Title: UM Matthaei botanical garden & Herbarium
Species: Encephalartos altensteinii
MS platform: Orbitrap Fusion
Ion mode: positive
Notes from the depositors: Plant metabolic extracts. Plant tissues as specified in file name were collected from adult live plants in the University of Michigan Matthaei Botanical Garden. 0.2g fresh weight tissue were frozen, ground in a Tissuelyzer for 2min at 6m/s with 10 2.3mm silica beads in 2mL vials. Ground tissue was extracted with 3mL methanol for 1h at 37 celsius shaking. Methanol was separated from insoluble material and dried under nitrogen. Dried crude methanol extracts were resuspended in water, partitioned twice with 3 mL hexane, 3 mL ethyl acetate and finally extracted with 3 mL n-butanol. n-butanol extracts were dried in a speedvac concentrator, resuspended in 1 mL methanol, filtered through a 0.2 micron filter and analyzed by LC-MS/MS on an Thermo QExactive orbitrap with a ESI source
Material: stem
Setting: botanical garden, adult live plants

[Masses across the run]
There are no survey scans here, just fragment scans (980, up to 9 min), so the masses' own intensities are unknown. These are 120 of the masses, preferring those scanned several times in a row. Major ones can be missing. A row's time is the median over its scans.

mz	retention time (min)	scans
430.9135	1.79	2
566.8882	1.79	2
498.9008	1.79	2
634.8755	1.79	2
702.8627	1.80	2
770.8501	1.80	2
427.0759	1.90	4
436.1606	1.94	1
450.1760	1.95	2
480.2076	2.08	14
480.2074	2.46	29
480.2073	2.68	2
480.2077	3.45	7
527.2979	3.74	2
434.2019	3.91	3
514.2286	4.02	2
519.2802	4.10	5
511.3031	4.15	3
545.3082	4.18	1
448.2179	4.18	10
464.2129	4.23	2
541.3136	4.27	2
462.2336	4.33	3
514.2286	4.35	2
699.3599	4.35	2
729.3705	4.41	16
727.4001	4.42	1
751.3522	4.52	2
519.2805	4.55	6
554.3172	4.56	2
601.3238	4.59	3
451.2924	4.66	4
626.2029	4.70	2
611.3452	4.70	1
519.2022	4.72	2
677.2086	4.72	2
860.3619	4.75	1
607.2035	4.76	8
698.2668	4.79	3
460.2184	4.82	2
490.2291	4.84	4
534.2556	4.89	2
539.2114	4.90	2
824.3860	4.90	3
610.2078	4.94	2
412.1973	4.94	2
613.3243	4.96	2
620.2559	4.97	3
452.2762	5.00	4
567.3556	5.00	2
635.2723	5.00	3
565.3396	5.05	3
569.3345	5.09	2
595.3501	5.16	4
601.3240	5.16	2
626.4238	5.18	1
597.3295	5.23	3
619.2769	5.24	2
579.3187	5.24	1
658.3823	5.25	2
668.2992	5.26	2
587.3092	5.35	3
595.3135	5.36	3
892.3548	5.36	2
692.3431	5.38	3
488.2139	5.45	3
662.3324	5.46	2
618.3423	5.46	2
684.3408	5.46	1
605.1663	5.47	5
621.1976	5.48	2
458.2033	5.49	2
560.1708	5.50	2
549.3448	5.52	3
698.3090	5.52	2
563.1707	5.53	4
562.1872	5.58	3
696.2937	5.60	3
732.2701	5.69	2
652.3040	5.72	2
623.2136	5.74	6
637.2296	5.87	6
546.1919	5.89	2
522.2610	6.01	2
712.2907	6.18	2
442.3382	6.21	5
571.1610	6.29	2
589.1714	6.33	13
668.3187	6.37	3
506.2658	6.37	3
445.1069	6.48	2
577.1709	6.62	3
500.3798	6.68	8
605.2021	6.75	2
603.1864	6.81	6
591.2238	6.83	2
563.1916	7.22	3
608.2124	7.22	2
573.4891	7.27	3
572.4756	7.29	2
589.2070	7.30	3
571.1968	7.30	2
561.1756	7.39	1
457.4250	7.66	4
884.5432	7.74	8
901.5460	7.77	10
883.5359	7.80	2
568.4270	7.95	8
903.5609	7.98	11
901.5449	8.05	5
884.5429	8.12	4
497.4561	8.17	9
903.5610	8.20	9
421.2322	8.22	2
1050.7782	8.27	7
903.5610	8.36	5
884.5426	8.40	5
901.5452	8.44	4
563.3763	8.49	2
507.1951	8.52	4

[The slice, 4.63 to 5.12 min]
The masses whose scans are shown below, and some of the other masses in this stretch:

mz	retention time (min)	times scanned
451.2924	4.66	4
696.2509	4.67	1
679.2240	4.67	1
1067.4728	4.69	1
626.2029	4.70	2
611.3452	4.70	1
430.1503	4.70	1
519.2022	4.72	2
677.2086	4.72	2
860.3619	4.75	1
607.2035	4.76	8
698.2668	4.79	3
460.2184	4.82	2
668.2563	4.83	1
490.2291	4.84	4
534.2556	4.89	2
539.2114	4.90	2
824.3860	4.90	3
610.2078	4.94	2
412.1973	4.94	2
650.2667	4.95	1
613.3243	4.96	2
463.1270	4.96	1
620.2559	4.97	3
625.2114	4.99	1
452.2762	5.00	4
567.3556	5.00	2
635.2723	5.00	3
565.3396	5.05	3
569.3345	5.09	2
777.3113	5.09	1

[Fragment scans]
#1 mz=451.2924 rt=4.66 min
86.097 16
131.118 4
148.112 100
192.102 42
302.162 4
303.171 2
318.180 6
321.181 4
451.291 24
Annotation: Low-mass fragments fit 148.112 C10H14N+, 86.097 C5H12N+. Possible markers: 86.097 (leucine or isoleucine immonium). Formula candidates: C23H39N4O5+ 0.14.

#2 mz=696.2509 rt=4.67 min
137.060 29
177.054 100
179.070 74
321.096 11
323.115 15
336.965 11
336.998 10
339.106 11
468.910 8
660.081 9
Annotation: Best ion formula, uncertain: C32H42NO16+.
Assigned peaks: 137.060 C8H9O2+; 177.054 C10H9O3+; 179.070 C10H11O3+; 321.096 C16H17O7+; 323.115 C16H19O7+; 339.106 C16H19O8+

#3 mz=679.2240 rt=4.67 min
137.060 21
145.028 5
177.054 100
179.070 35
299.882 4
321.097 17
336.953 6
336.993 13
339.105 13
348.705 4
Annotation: Best ion formula, uncertain: C32H39O16+.
Assigned peaks: 137.060 C8H9O2+; 145.028 C9H5O2+; 177.054 C10H9O3+; 179.070 C10H11O3+; 321.097 C16H17O7+

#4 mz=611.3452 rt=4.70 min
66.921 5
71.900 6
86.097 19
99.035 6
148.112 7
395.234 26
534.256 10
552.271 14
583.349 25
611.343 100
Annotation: Losses from the precursor: CO to 583.349, C3H9N to 552.271. Low-mass fragments fit 148.112 C10H14N+, 86.097 C5H12N+. Possible markers: 86.097 (leucine or isoleucine immonium).

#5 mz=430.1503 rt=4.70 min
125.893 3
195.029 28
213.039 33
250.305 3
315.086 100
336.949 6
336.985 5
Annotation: Best ion formula, uncertain: C22H24NO8+.
Assigned peaks: 195.029 C9H7O5+; 213.039 C9H9O6+; 315.086 C17H15O6+

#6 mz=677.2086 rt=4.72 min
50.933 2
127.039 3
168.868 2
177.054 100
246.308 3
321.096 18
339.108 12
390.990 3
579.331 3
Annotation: [M+H-H2O]+ of C32H38O17: helonioside A, COc1cc(C=CC(=O)OCC2OC(CO)(OC3OC(CO)C(O)C(O)C3O)C(OC(=O)C=Cc3ccc(O)c(OC)c3)C2O)ccc1O, or an isomer much like it. Class: Cinnamic acids and derivatives.
Assigned peaks: 177.054 C10H9O3+; 321.096 C16H17O7+; 339.108 C16H19O8+

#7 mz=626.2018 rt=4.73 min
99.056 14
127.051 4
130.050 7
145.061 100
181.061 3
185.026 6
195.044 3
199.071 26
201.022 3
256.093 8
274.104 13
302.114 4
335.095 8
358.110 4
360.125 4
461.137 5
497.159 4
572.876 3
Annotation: Low-mass fragments fit 145.061 C5H9N2O3+, 130.050 C5H8NO3+, 99.056 C4H7N2O+. Formula candidates: C23H36N3O17+ 0.11.

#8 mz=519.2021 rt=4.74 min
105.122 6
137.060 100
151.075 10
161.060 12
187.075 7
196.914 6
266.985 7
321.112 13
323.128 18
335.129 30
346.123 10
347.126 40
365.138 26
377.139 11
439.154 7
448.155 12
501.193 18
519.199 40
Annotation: The ion is C30H31O8+.
Assigned peaks: 137.060 C8H9O2+; 151.075 C9H11O2+; 161.060 C10H9O2+; 187.075 C12H11O2+; 321.112 C20H17O4+; 323.128 C20H19O4+; 335.129 C21H19O4+; 347.126 C22H19O4+; 365.138 C22H21O5+; 377.139 C23H21O5+; 439.154 C28H23O5+; 501.193 C30H29O7+ loss of H2O; 519.199 C30H31O8+ precursor

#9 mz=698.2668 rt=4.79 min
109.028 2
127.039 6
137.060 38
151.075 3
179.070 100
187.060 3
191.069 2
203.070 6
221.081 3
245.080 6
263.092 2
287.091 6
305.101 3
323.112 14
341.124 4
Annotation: Formula candidates: C32H44NO16+ 0.65. If right, neutral C32H40O16, [M+NH4]+. Under C32H44NO16+: fragment formulas: 341.124 C16H21O8+, 323.112 C16H19O7+, 287.091 C16H15O5+, 245.080 C14H13O4+, 203.070 C12H11O3+, 179.070 C10H11O3+, 137.060 C8H9O2+, 127.039 C6H7O3+.

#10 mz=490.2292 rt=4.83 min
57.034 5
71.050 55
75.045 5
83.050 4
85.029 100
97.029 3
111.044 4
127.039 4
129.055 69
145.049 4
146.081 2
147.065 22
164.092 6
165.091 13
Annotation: Tentatively Eugenol rutinoside, C=CCc1ccc(OC2OC(COC3OC(C)C(O)C(O)C3O)C(O)C(O)C2O)c(OC)c1 or a related isomer (C22H32O11, [M+NH4]+).
Assigned peaks: 57.034 C3H5O+; 71.050 C4H7O+; 75.045 C3H7O2+; 85.029 C4H5O2+; 111.044 C6H7O2+; 129.055 C6H9O3+; 145.049 C6H9O4+; 147.065 C6H11O4+; 164.092 C6H14NO4+; 165.091 C10H13O2+
Structure candidates for C22H32O11 [M+NH4]+, most likely first: Eugenol rutinoside, C=CCc1ccc(OC2OC(COC3OC(C)C(O)C(O)C3O)C(O)C(O)C2O)c(OC)c1 0.35; other 0.65

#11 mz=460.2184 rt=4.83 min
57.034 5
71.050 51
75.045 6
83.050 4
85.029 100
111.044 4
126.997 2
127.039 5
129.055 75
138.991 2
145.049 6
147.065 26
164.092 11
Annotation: Likely formula C21H30O10 ([M+NH4]+, ion C21H34NO10+).
Assigned peaks: 57.034 C3H5O+; 71.050 C4H7O+; 75.045 C3H7O2+; 85.029 C4H5O2+; 127.039 C6H7O3+; 129.055 C6H9O3+; 145.049 C6H9O4+; 147.065 C6H11O4+; 164.092 C6H14NO4+
Structure candidates for C21H30O10 [M+NH4]+, most likely first: Lusitanicoside, C=CCc1ccc(OC2OC(COC3OC(C)C(O)C(O)C3O)C(O)C(O)C2O)cc1 0.18; other 0.82

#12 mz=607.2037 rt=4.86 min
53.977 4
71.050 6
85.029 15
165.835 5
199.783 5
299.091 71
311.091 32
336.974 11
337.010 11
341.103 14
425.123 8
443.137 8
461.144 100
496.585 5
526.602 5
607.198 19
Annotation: Likely embinin, COc1ccc(-c2cc(=O)c3c(O)c(C4OC(CO)C(O)C(O)C4OC4OC(C)C(O)C(O)C4O)c(OC)cc3o2)cc1 or a close isomer (C29H34O14, [M+H]+).
Assigned peaks: 71.050 C4H7O+; 85.029 C4H5O2+; 299.091 C17H15O5+; 311.091 C18H15O5+; 341.103 C19H17O6+; 425.123 C23H21O8+; 461.144 C23H25O10+; 607.198 C29H35O14+ precursor

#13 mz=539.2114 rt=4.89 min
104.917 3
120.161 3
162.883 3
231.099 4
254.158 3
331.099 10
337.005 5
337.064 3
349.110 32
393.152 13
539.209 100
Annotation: Best ion formula, uncertain: C24H36NaO12+.
Assigned peaks: 231.099 C12H16NaO3+; 331.099 C12H20NaO9+; 349.110 C12H22NaO10+; 393.152 C18H26NaO8+; 539.209 C24H36NaO12+ precursor

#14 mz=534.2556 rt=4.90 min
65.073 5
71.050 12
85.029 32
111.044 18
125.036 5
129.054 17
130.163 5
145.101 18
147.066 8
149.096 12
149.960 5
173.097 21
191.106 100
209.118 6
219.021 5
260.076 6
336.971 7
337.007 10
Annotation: Likely formula C24H36O12 ([M+NH4]+, ion C24H40NO12+).
Assigned peaks: 71.050 C4H7O+; 85.029 C4H5O2+; 111.044 C6H7O2+; 129.054 C6H9O3+; 145.101 C11H13+; 147.066 C6H11O4+; 149.096 C10H13O+; 173.097 C12H13O+; 191.106 C12H15O2+; 209.118 C12H17O3+; 260.076 C10H14NO7+

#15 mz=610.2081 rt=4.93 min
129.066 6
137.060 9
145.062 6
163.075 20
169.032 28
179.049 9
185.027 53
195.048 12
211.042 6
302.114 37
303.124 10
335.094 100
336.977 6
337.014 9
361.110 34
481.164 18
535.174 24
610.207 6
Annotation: Likely formula C27H35N3O11S ([M+H]+, ion C27H36N3O11S+). Class: Carboxylic acids and derivatives.
Assigned peaks: 129.066 C5H9N2O2+; 137.060 C8H9O2+; 145.062 C5H9N2O3+; 163.075 C10H11O2+; 169.032 C8H9O2S+; 185.027 C8H9O3S+; 195.048 C10H11O2S+; 211.042 C10H11O3S+; 302.114 C15H16N3O4+; 337.014 C13H9N2O7S+; 361.110 C19H21O5S+; 481.164 C22H29N2O8S+; 535.174 C25H31N2O9S+ loss of C2H5NO2; 610.207 C27H36N3O11S+ precursor

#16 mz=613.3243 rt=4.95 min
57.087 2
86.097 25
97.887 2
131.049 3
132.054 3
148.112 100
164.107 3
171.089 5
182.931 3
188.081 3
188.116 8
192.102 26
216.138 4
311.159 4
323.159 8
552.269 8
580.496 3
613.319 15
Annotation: Best ion formula, uncertain: C32H45N4O8+. Class: Carboxylic acids and derivatives.
Assigned peaks: 86.097 C5H12N+; 148.112 C10H14N+; 192.102 C11H14NO2+; 323.159 C16H23N2O5+; 552.269 C30H38N3O7+ loss of C2H7NO; 613.319 C32H45N4O8+ precursor

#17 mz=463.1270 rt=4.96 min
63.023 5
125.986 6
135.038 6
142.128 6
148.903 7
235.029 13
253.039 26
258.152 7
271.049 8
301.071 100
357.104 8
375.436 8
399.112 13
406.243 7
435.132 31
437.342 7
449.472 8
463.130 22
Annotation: Best ion formula, uncertain: C15H27O16+. May be an in-source fragment. Much of the strong signal is not assigned to this ion.

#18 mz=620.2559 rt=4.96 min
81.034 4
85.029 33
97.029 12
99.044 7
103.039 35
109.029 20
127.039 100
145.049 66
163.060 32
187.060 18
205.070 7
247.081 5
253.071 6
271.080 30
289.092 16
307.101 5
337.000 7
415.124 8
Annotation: Likely formula C27H38O15 ([M+NH4]+, ion C27H42NO15+).
Assigned peaks: 81.034 C5H5O+; 85.029 C4H5O2+; 97.029 C5H5O2+; 99.044 C5H7O2+; 103.039 C4H7O3+; 109.029 C6H5O2+; 127.039 C6H7O3+; 145.049 C6H9O4+; 163.060 C6H11O5+; 187.060 C8H11O5+; 205.070 C8H13O6+; 247.081 C10H15O7+; 253.071 C12H13O6+; 271.080 C12H15O7+; 289.092 C12H17O8+; 307.101 C12H19O9+; 415.124 C18H23O11+

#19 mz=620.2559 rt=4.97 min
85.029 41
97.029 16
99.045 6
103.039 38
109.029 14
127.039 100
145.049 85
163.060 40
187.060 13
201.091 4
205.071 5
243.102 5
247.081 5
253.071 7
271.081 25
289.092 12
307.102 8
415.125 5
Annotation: Likely formula C27H38O15 ([M+NH4]+, ion C27H42NO15+).
Assigned peaks: 85.029 C4H5O2+; 97.029 C5H5O2+; 99.045 C5H7O2+; 103.039 C4H7O3+; 109.029 C6H5O2+; 127.039 C6H7O3+; 145.049 C6H9O4+; 163.060 C6H11O5+; 187.060 C8H11O5+; 205.071 C8H13O6+; 243.102 C15H15O3+; 247.081 C10H15O7+; 253.071 C12H13O6+; 271.081 C12H15O7+; 289.092 C12H17O8+; 307.102 C12H19O9+; 415.125 C18H23O11+

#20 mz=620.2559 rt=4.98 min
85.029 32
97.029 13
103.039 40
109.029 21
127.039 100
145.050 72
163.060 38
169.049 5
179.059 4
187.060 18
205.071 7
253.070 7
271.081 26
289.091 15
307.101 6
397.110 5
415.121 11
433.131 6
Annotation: Likely formula C27H38O15 ([M+NH4]+, ion C27H42NO15+).
Assigned peaks: 85.029 C4H5O2+; 97.029 C5H5O2+; 103.039 C4H7O3+; 109.029 C6H5O2+; 127.039 C6H7O3+; 145.050 C6H9O4+; 163.060 C6H11O5+; 169.049 C8H9O4+; 187.060 C8H11O5+; 205.071 C8H13O6+; 253.070 C12H13O6+; 271.081 C12H15O7+; 289.091 C12H17O8+; 307.101 C12H19O9+

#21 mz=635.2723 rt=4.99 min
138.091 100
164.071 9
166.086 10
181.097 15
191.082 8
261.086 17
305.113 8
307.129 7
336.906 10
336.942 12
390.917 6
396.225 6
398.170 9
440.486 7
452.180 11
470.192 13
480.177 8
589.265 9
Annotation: Likely formula C33H38N4O9 ([M+H]+, ion C33H39N4O9+).
Assigned peaks: 138.091 C8H12NO+; 164.071 C9H10NO2+; 166.086 C9H12NO2+; 181.097 C9H13N2O2+; 191.082 C10H11N2O2+; 261.086 C13H13N2O4+; 305.113 C15H17N2O5+; 307.129 C15H19N2O5+; 398.170 C21H24N3O5+; 452.180 C24H26N3O6+; 470.192 C24H28N3O7+; 480.177 C25H26N3O7+; 589.265 C32H37N4O7+ loss of CH2O2

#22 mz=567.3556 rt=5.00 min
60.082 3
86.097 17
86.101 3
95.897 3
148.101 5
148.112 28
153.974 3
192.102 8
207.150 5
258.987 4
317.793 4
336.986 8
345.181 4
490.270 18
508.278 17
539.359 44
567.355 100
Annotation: Low-mass fragments fit 148.112 C10H14N+, 86.097 C5H12N+, 60.082 C3H10N+. Possible markers: 86.097 (leucine or isoleucine immonium).

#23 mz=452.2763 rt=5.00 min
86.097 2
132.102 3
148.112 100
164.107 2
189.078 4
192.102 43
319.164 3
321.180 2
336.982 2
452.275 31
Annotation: Best ion formula, uncertain: C26H39NNaO4+. This ion alone may not settle the call.
Assigned peaks: 148.112 C10H14N+; 192.102 C11H14NO2+; 452.275 C26H39NNaO4+ precursor

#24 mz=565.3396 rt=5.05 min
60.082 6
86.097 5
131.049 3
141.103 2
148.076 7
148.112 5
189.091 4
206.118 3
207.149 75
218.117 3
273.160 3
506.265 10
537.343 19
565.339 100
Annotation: Losses from the precursor: C3H9N to 506.265. Low-mass fragments fit 148.112 C10H14N+, 86.097 C5H12N+, 60.082 C3H10N+.

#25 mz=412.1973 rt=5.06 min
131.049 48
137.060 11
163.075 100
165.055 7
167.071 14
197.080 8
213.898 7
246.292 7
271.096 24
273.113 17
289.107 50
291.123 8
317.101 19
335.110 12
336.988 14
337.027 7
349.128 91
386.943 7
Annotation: Best ion formula, uncertain: C20H30NO8+. This ion alone may not settle the call.
Assigned peaks: 131.049 C9H7O+; 137.060 C8H9O2+; 163.075 C10H11O2+; 165.055 C9H9O3+; 167.071 C9H11O3+; 197.080 C10H13O4+; 291.123 C16H19O5+; 317.101 C17H17O6+; 349.128 C18H21O7+

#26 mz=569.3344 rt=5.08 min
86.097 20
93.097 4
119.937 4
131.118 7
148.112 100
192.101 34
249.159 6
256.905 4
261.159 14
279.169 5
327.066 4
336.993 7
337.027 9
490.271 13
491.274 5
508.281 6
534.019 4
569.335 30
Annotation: Low-mass fragments fit 148.112 C10H14N+, 86.097 C5H12N+. Possible markers: 86.097 (leucine or isoleucine immonium).

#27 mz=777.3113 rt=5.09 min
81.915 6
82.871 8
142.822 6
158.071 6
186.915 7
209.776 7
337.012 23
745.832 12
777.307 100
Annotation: Best ion formula, uncertain: C40H50NaO14+. A better scan would help confirm this.

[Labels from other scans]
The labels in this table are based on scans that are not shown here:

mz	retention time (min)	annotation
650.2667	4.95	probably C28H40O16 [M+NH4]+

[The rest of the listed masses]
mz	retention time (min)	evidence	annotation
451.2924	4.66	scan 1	unknown
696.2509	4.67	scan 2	tentatively C32H42NO16+
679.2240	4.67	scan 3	tentatively C32H39O16+
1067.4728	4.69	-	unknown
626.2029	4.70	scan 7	unknown
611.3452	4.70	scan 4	unknown
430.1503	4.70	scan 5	tentatively C22H24NO8+
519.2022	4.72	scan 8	C30H31O8+
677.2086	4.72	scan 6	helonioside A or an isomer, C32H38O17 [M+H-H2O]+
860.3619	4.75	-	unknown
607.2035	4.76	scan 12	likely embinin or an isomer, C29H34O14 [M+H]+
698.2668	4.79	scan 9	unknown
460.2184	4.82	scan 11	probably C21H30O10 [M+NH4]+
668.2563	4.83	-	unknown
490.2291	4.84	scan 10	tentatively Eugenol rutinoside or an isomer, C22H32O11 [M+NH4]+
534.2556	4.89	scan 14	probably C24H36O12 [M+NH4]+
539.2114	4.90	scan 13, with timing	probably [M+Na]+ of the molecule that gives 534.2556 (C24H36O12)
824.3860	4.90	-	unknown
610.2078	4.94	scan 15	probably C27H35N3O11S [M+H]+
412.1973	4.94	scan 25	tentatively C20H30NO8+
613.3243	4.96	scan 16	tentatively C32H45N4O8+
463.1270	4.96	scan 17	tentatively C15H27O16+ (the spectrum may be mixed)
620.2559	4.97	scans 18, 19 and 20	probably C27H38O15 [M+NH4]+
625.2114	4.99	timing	probably [M+Na]+ of the molecule that gives 620.2559 (C27H38O15)
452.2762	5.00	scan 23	tentatively C26H39NNaO4+
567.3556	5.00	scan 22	unknown
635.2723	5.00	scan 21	probably C33H38N4O9 [M+H]+
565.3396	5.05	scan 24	unknown
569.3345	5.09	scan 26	unknown
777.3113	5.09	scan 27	tentatively C40H50NaO14+

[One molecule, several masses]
- At 4.89 min, 2 masses probably come from one molecule, C24H36O12: 534.2556 [M+NH4]+ and 539.2114 [M+Na]+.
- At 4.97 min, 2 masses probably come from one molecule, C27H38O15: 620.2559 [M+NH4]+ and 625.2114 [M+Na]+.